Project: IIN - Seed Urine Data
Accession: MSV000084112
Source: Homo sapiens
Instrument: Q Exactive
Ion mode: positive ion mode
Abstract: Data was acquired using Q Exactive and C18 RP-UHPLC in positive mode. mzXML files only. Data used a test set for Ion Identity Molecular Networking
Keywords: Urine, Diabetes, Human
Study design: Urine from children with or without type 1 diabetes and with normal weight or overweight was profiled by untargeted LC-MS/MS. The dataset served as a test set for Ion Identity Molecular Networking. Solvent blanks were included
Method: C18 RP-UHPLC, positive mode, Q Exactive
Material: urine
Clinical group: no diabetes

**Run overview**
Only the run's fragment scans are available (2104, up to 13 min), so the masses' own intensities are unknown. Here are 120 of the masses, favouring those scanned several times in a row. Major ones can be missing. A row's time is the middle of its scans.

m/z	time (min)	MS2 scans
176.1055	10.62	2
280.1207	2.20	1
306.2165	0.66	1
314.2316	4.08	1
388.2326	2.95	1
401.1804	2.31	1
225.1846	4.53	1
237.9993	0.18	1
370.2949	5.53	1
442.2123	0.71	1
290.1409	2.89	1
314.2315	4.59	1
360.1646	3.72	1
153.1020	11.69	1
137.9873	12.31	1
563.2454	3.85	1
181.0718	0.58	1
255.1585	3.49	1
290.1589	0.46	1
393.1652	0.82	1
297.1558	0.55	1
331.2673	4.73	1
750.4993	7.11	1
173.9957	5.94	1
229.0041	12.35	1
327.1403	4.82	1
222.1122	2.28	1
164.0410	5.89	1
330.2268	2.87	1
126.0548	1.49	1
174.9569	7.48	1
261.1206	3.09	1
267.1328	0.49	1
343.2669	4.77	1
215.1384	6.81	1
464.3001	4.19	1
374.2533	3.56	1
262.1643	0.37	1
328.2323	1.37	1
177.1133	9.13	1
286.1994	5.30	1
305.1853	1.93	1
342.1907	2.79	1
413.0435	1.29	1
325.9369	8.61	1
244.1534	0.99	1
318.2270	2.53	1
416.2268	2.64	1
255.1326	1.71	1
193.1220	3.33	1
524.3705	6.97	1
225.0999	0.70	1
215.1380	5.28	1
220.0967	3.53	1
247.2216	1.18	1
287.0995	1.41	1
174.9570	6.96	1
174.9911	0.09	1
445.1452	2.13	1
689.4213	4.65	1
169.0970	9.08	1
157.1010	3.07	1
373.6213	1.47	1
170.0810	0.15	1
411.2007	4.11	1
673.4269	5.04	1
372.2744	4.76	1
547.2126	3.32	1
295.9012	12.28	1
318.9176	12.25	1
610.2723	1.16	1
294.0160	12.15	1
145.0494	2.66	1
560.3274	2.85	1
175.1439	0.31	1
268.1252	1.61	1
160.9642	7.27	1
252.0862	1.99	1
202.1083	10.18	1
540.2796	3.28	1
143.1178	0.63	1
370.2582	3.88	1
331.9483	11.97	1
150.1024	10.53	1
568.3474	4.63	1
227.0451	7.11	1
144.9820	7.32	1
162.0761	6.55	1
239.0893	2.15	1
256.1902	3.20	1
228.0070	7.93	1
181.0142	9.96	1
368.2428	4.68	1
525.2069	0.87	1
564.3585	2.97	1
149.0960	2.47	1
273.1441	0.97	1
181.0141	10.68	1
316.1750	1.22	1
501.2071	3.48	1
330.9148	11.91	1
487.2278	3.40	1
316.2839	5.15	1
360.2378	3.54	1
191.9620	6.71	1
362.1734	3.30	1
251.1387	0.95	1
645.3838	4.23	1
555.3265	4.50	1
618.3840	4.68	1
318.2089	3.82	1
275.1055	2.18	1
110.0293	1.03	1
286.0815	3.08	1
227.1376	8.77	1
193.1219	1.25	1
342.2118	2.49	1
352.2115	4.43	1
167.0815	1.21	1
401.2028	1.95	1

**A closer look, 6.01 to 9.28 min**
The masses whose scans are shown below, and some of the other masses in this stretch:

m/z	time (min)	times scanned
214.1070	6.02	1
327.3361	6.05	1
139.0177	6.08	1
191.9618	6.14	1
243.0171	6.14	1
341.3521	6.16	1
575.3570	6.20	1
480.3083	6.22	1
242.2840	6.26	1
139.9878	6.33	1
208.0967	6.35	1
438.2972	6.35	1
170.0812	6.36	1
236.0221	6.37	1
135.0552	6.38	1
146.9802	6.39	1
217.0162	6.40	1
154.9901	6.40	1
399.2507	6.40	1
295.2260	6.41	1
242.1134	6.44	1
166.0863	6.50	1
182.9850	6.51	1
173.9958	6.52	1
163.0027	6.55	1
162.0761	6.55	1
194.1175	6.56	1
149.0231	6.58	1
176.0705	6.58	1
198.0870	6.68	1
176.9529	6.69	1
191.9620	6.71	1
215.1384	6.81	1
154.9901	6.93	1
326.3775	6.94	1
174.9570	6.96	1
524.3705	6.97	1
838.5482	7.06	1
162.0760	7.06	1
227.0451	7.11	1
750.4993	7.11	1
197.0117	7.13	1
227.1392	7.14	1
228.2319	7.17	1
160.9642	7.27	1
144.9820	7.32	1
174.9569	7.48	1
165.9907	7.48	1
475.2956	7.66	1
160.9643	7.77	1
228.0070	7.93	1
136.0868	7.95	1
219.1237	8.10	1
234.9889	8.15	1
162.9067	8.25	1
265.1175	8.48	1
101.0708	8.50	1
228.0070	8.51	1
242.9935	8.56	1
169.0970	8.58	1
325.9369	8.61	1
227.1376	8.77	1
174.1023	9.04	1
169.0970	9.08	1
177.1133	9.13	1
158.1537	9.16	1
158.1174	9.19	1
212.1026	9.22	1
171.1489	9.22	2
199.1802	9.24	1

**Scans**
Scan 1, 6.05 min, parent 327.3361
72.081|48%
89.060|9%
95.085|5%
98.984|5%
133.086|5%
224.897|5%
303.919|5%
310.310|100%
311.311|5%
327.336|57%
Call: Likely palmitoylputrescine, CCCCCCCCCCCCCCCC(=O)NCCCCN or a close isomer (C20H42N2O, [M+H]+). Estimated probability 0.72. Likely class: Fatty Acyls.
Peaks: 72.081 = C4H10N+; 95.085 = C7H11+; 310.310 = C20H40NO+ (loss of NH3); 327.336 = precursor

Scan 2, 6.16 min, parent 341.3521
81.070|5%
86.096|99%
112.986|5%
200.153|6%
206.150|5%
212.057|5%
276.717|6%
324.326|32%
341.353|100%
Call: Ion C21H45N2O+, likely [M+H]+ of C21H44N2O; structure open. Estimated probability 0.95. Likely class: Fatty Acyls.
Candidates for C21H44N2O [M+H]+, with the chance of each: 0.11 N-(5-aminopentyl)hexadecanamide, CCCCCCCCCCCCCCCC(=O)NCCCCCN (in silico); 0.89 something else
Peaks: 81.070 = C6H9+; 86.096 = C5H12N+; 324.326 = C21H42NO+ (loss of NH3); 341.353 = precursor

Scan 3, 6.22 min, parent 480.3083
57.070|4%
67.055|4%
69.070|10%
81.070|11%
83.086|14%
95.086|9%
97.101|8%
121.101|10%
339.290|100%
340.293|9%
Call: lysophosphatidylethanolamine; LPE 18:1; C23H46NO7P; [M+H]+.
Peaks: 57.070 = C4H9+; 67.055 = C5H7+; 69.070 = C5H9+; 81.070 = C6H9+; 83.086 = C6H11+; 95.086 = C7H11+; 97.101 = C7H13+; 121.101 = C9H13+; 339.290 = C21H39O3+

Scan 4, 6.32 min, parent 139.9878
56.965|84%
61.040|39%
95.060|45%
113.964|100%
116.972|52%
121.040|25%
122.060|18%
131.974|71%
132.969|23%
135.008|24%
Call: Reads as inorganic or metal-containing ion. This scan alone may not settle the call. Estimated probability 0.78.

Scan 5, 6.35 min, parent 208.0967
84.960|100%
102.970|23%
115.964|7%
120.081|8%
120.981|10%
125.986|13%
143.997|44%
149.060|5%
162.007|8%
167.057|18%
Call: Likely calcium adduct ion: CaC5H18N3O3+. Estimated probability 0.67.

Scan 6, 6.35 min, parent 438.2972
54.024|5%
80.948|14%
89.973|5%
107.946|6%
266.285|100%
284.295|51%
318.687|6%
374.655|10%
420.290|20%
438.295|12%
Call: Candidate ion formulas, none certain: C21H45NO6P+ 0.85. If right, neutral C21H44NO6P, [M+H]+. Under C21H45NO6P+: peaks explained: 284.295 C18H38NO+, 266.285 C18H36N+.

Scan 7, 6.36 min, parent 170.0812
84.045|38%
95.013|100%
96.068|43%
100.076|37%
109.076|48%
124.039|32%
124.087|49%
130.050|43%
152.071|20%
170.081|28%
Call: Ion C8H12NO3+, likely [M+H]+ of C8H11NO3; structure open. Estimated probability 0.85. Likely class: Furans.
Candidates for C8H11NO3 [M+H]+, with the chance of each: 0.12 N-(3-hydroxypropyl)furan-2-carboxamide, O=C(NCCCO)c1ccco1 (in silico); 0.88 something else
Peaks: 84.045 = C4H6NO+ (loss of C4H6O2); 95.013 = C5H3O2+ (loss of C3H9NO); 100.076 = C5H10NO+ (loss of C3H2O2); 124.039 = C6H6NO2+ (loss of C2H6O); 130.050 = C5H8NO3+ (loss of C3H4); 152.071 = C8H10NO2+ (loss of H2O); 170.081 = precursor

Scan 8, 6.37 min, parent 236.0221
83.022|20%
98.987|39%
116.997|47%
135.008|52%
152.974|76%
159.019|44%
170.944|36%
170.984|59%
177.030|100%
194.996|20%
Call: Likely calcium adduct ion: CaC7H8N4O3+. Estimated probability 0.57.

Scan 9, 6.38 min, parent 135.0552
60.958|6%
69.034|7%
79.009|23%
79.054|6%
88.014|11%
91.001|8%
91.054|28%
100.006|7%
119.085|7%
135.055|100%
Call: Best ion formula, uncertain: C7H7N2O+.

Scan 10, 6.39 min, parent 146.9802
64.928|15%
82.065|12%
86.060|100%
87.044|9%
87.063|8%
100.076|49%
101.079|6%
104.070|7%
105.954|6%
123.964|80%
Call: Not annotated.

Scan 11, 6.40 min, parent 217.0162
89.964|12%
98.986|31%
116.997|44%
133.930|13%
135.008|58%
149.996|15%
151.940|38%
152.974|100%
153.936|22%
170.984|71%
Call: Reads as inorganic or metal-containing ion. Estimated probability 0.80.

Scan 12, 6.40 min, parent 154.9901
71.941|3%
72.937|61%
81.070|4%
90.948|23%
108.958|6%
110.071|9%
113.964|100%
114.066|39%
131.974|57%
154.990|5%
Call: Reads as inorganic or metal-containing ion. Estimated probability 0.80.

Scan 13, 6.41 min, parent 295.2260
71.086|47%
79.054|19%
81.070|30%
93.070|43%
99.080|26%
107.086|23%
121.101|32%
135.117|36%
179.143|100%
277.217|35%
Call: Lipid FA 18:3;O (C18H30O3, [M+H]+), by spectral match.
Peaks: 71.086 = C5H11+; 79.054 = C6H7+; 81.070 = C6H9+; 93.070 = C7H9+; 99.080 = C6H11O+; 107.086 = C8H11+; 121.101 = C9H13+; 135.117 = C10H15+; 179.143 = C12H19O+; 277.217 = C18H29O2+ (loss of H2O)

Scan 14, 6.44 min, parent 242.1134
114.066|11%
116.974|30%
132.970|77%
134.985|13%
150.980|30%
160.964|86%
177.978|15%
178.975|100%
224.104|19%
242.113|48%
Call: Reads as inorganic or metal-containing ion. Estimated probability 0.80.

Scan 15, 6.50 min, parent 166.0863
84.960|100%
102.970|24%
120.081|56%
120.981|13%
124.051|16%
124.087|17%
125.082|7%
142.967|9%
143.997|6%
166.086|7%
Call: [M+H]+ of C9H11NO2, probably Phenylalanine, NC(Cc1ccccc1)C(=O)O. Much of the strong signal is not assigned to this ion.

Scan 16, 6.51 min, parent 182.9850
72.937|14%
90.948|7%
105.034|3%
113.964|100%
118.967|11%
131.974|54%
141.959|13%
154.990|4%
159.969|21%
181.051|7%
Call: Reads as inorganic or metal-containing ion. Estimated probability 0.80.

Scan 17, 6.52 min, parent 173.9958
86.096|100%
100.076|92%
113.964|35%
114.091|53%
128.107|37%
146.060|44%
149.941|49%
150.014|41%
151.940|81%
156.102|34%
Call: Unassigned.

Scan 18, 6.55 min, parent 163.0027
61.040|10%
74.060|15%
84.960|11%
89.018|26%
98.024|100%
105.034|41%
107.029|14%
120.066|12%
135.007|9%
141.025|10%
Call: By mass alone: 98.024 C4H4NO2+.

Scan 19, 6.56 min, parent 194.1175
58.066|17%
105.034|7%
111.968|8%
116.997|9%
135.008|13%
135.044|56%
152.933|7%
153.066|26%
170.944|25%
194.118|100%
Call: The ion is C11H16NO2+.

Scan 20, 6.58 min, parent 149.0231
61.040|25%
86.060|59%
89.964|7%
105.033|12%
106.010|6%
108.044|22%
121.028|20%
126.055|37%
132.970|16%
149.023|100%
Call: The ion is C8H5O3+. This scan alone may not settle the call.

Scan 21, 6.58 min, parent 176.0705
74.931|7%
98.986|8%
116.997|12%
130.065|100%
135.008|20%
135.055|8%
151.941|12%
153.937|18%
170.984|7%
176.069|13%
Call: [M+H]+ of C10H9NO2, probably Indole-3-acetic acid, O=C(O)Cc1c[nH]c2ccccc12. Estimated probability 0.78. Likely class: Indoles and derivatives.
Candidates for C10H9NO2 [M+H]+, with the chance of each: 0.78 Indole-3-acetic acid, O=C(O)Cc1c[nH]c2ccccc12; 0.22 something else
Peaks: 130.065 = C9H8N+ indolylmethyl (quinolinium); 176.069 = precursor

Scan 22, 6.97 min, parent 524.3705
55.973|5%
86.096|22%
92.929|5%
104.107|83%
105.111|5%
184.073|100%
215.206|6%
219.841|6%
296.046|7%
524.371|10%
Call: [M+H]+ of LPC 18:0, C26H54NO7P (rule-based lipid annotation).
Peaks: 86.096 = C5H12N+; 104.107 = C5H14NO+; 184.073 = C5H15NO4P+; 524.371 = precursor

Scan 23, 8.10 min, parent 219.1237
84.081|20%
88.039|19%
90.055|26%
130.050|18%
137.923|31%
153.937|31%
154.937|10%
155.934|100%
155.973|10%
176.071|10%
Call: By mass alone: 84.081 C5H10N+. Often a marker: 84.081 (lysine or pipecolate immonium); isomers are possible.

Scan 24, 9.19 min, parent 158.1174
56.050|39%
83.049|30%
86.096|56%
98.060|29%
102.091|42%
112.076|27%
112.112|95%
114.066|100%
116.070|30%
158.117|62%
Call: Ion C8H16NO2+, likely [M+H]+ of C8H15NO2; structure open. Estimated probability 0.89.
Peaks: 56.050 = C3H6N+; 83.049 = C5H7O+ (loss of C3H9NO); 86.096 = C5H12N+ (loss of C3H4O2); 98.060 = C5H8NO+ (loss of C3H8O); 102.091 = C5H12NO+ (loss of C3H4O); 112.076 = C6H10NO+ (loss of C2H6O); 112.112 = C7H14N+ (loss of CH2O2); 116.070 = C5H10NO2+ (loss of C3H6); 158.117 = precursor

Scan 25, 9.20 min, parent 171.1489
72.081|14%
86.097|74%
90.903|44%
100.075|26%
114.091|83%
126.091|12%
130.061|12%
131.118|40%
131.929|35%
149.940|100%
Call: The ion is C9H19N2O+. This scan alone may not settle the call. Estimated probability 0.98.
Peaks: 72.081 = C4H10N+ (loss of C5H9NO); 86.097 = C5H12N+ (loss of C4H7NO); 100.075 = C5H10NO+ (loss of C4H9N); 114.091 = C6H12NO+ (loss of C3H7N); 126.091 = C7H12NO+ (loss of C2H7N); 131.118 = C6H15N2O+ (loss of C3H4)

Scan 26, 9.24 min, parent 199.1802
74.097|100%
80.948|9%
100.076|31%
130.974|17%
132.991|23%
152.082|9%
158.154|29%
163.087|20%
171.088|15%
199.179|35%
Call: Ion C11H23N2O+, likely [M+H]+ of C11H22N2O; structure open. Estimated probability 0.73. Likely class: Organic carbonic acids and derivatives.
Candidates for C11H22N2O [M+H]+, with the chance of each: 0.18 3-cyclohexyl-1,1-diethylurea, CCN(CC)C(=O)NC1CCCCC1; 0.82 something else
Peaks: 74.097 = C4H12N+; 100.076 = C5H10NO+ (loss of C6H13N); 158.154 = C9H20NO+ (loss of C2H3N); 199.179 = precursor

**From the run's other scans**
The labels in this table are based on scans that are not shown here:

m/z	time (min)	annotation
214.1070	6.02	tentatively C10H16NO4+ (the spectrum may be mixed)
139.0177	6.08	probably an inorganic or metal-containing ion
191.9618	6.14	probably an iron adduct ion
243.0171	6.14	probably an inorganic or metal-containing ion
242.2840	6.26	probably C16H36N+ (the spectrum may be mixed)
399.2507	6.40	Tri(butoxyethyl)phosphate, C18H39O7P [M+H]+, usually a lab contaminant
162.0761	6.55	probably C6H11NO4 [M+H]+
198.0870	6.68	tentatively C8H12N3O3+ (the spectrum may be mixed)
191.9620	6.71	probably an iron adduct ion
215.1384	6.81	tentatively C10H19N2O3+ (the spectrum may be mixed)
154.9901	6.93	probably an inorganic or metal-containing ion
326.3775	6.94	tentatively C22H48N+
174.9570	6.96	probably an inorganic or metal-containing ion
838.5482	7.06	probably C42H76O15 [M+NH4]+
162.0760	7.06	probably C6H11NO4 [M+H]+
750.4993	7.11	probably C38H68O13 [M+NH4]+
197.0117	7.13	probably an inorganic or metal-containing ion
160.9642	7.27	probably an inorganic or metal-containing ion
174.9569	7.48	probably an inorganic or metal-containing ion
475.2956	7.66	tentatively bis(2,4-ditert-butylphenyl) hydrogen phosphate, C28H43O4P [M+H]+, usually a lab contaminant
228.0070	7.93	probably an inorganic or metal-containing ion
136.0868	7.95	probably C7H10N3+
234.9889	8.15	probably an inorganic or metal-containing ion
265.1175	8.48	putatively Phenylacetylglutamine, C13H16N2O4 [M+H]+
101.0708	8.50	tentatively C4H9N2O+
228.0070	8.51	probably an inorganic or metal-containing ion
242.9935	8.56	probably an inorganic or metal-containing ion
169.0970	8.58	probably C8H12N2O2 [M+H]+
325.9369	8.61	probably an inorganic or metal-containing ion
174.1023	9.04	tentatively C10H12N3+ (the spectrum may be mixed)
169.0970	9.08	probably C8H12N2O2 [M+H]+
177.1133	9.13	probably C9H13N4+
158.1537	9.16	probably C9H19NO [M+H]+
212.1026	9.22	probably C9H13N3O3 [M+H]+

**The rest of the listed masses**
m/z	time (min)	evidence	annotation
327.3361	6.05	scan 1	likely palmitoylputrescine or an isomer, C20H42N2O [M+H]+
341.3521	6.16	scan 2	probably C21H44N2O [M+H]+
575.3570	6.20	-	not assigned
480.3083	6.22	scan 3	LPE 18:1, C23H46NO7P [M+H]+
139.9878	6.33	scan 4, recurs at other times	probably an inorganic or metal-containing ion (perhaps background, or a peak's tail)
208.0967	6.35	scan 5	probably a calcium adduct ion
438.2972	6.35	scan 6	not assigned
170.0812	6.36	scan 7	probably C8H11NO3 [M+H]+
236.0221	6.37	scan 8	probably a calcium adduct ion
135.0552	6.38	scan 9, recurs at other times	tentatively C7H7N2O+ (perhaps background, or a peak's tail)
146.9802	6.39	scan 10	not assigned
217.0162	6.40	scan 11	probably an inorganic or metal-containing ion
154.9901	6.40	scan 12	probably an inorganic or metal-containing ion
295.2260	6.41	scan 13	putatively FA 18:3;O, C18H30O3 [M+H]+
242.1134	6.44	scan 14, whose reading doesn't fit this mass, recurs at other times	not assigned (perhaps background, or a peak's tail)
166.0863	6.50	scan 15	likely Phenylalanine, C9H11NO2 [M+H]+ (the spectrum may be mixed)
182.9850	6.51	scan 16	probably an inorganic or metal-containing ion
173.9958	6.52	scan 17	not assigned
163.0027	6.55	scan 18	not assigned
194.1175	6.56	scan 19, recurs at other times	probably C11H16NO2+ (perhaps background, or a peak's tail)
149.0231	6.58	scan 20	probably C8H5O3+
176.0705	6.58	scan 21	likely Indole-3-acetic acid, C10H9NO2 [M+H]+
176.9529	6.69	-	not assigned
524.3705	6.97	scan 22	LPC 18:0, C26H54NO7P [M+H]+
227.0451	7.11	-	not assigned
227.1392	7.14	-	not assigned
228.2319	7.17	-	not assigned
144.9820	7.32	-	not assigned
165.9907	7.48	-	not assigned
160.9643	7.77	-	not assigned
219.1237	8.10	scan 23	not assigned
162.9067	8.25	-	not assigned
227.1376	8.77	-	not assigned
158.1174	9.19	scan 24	probably C8H15NO2 [M+H]+
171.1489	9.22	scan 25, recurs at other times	probably C9H19N2O+ (perhaps background, or a peak's tail)
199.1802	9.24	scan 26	probably C11H22N2O [M+H]+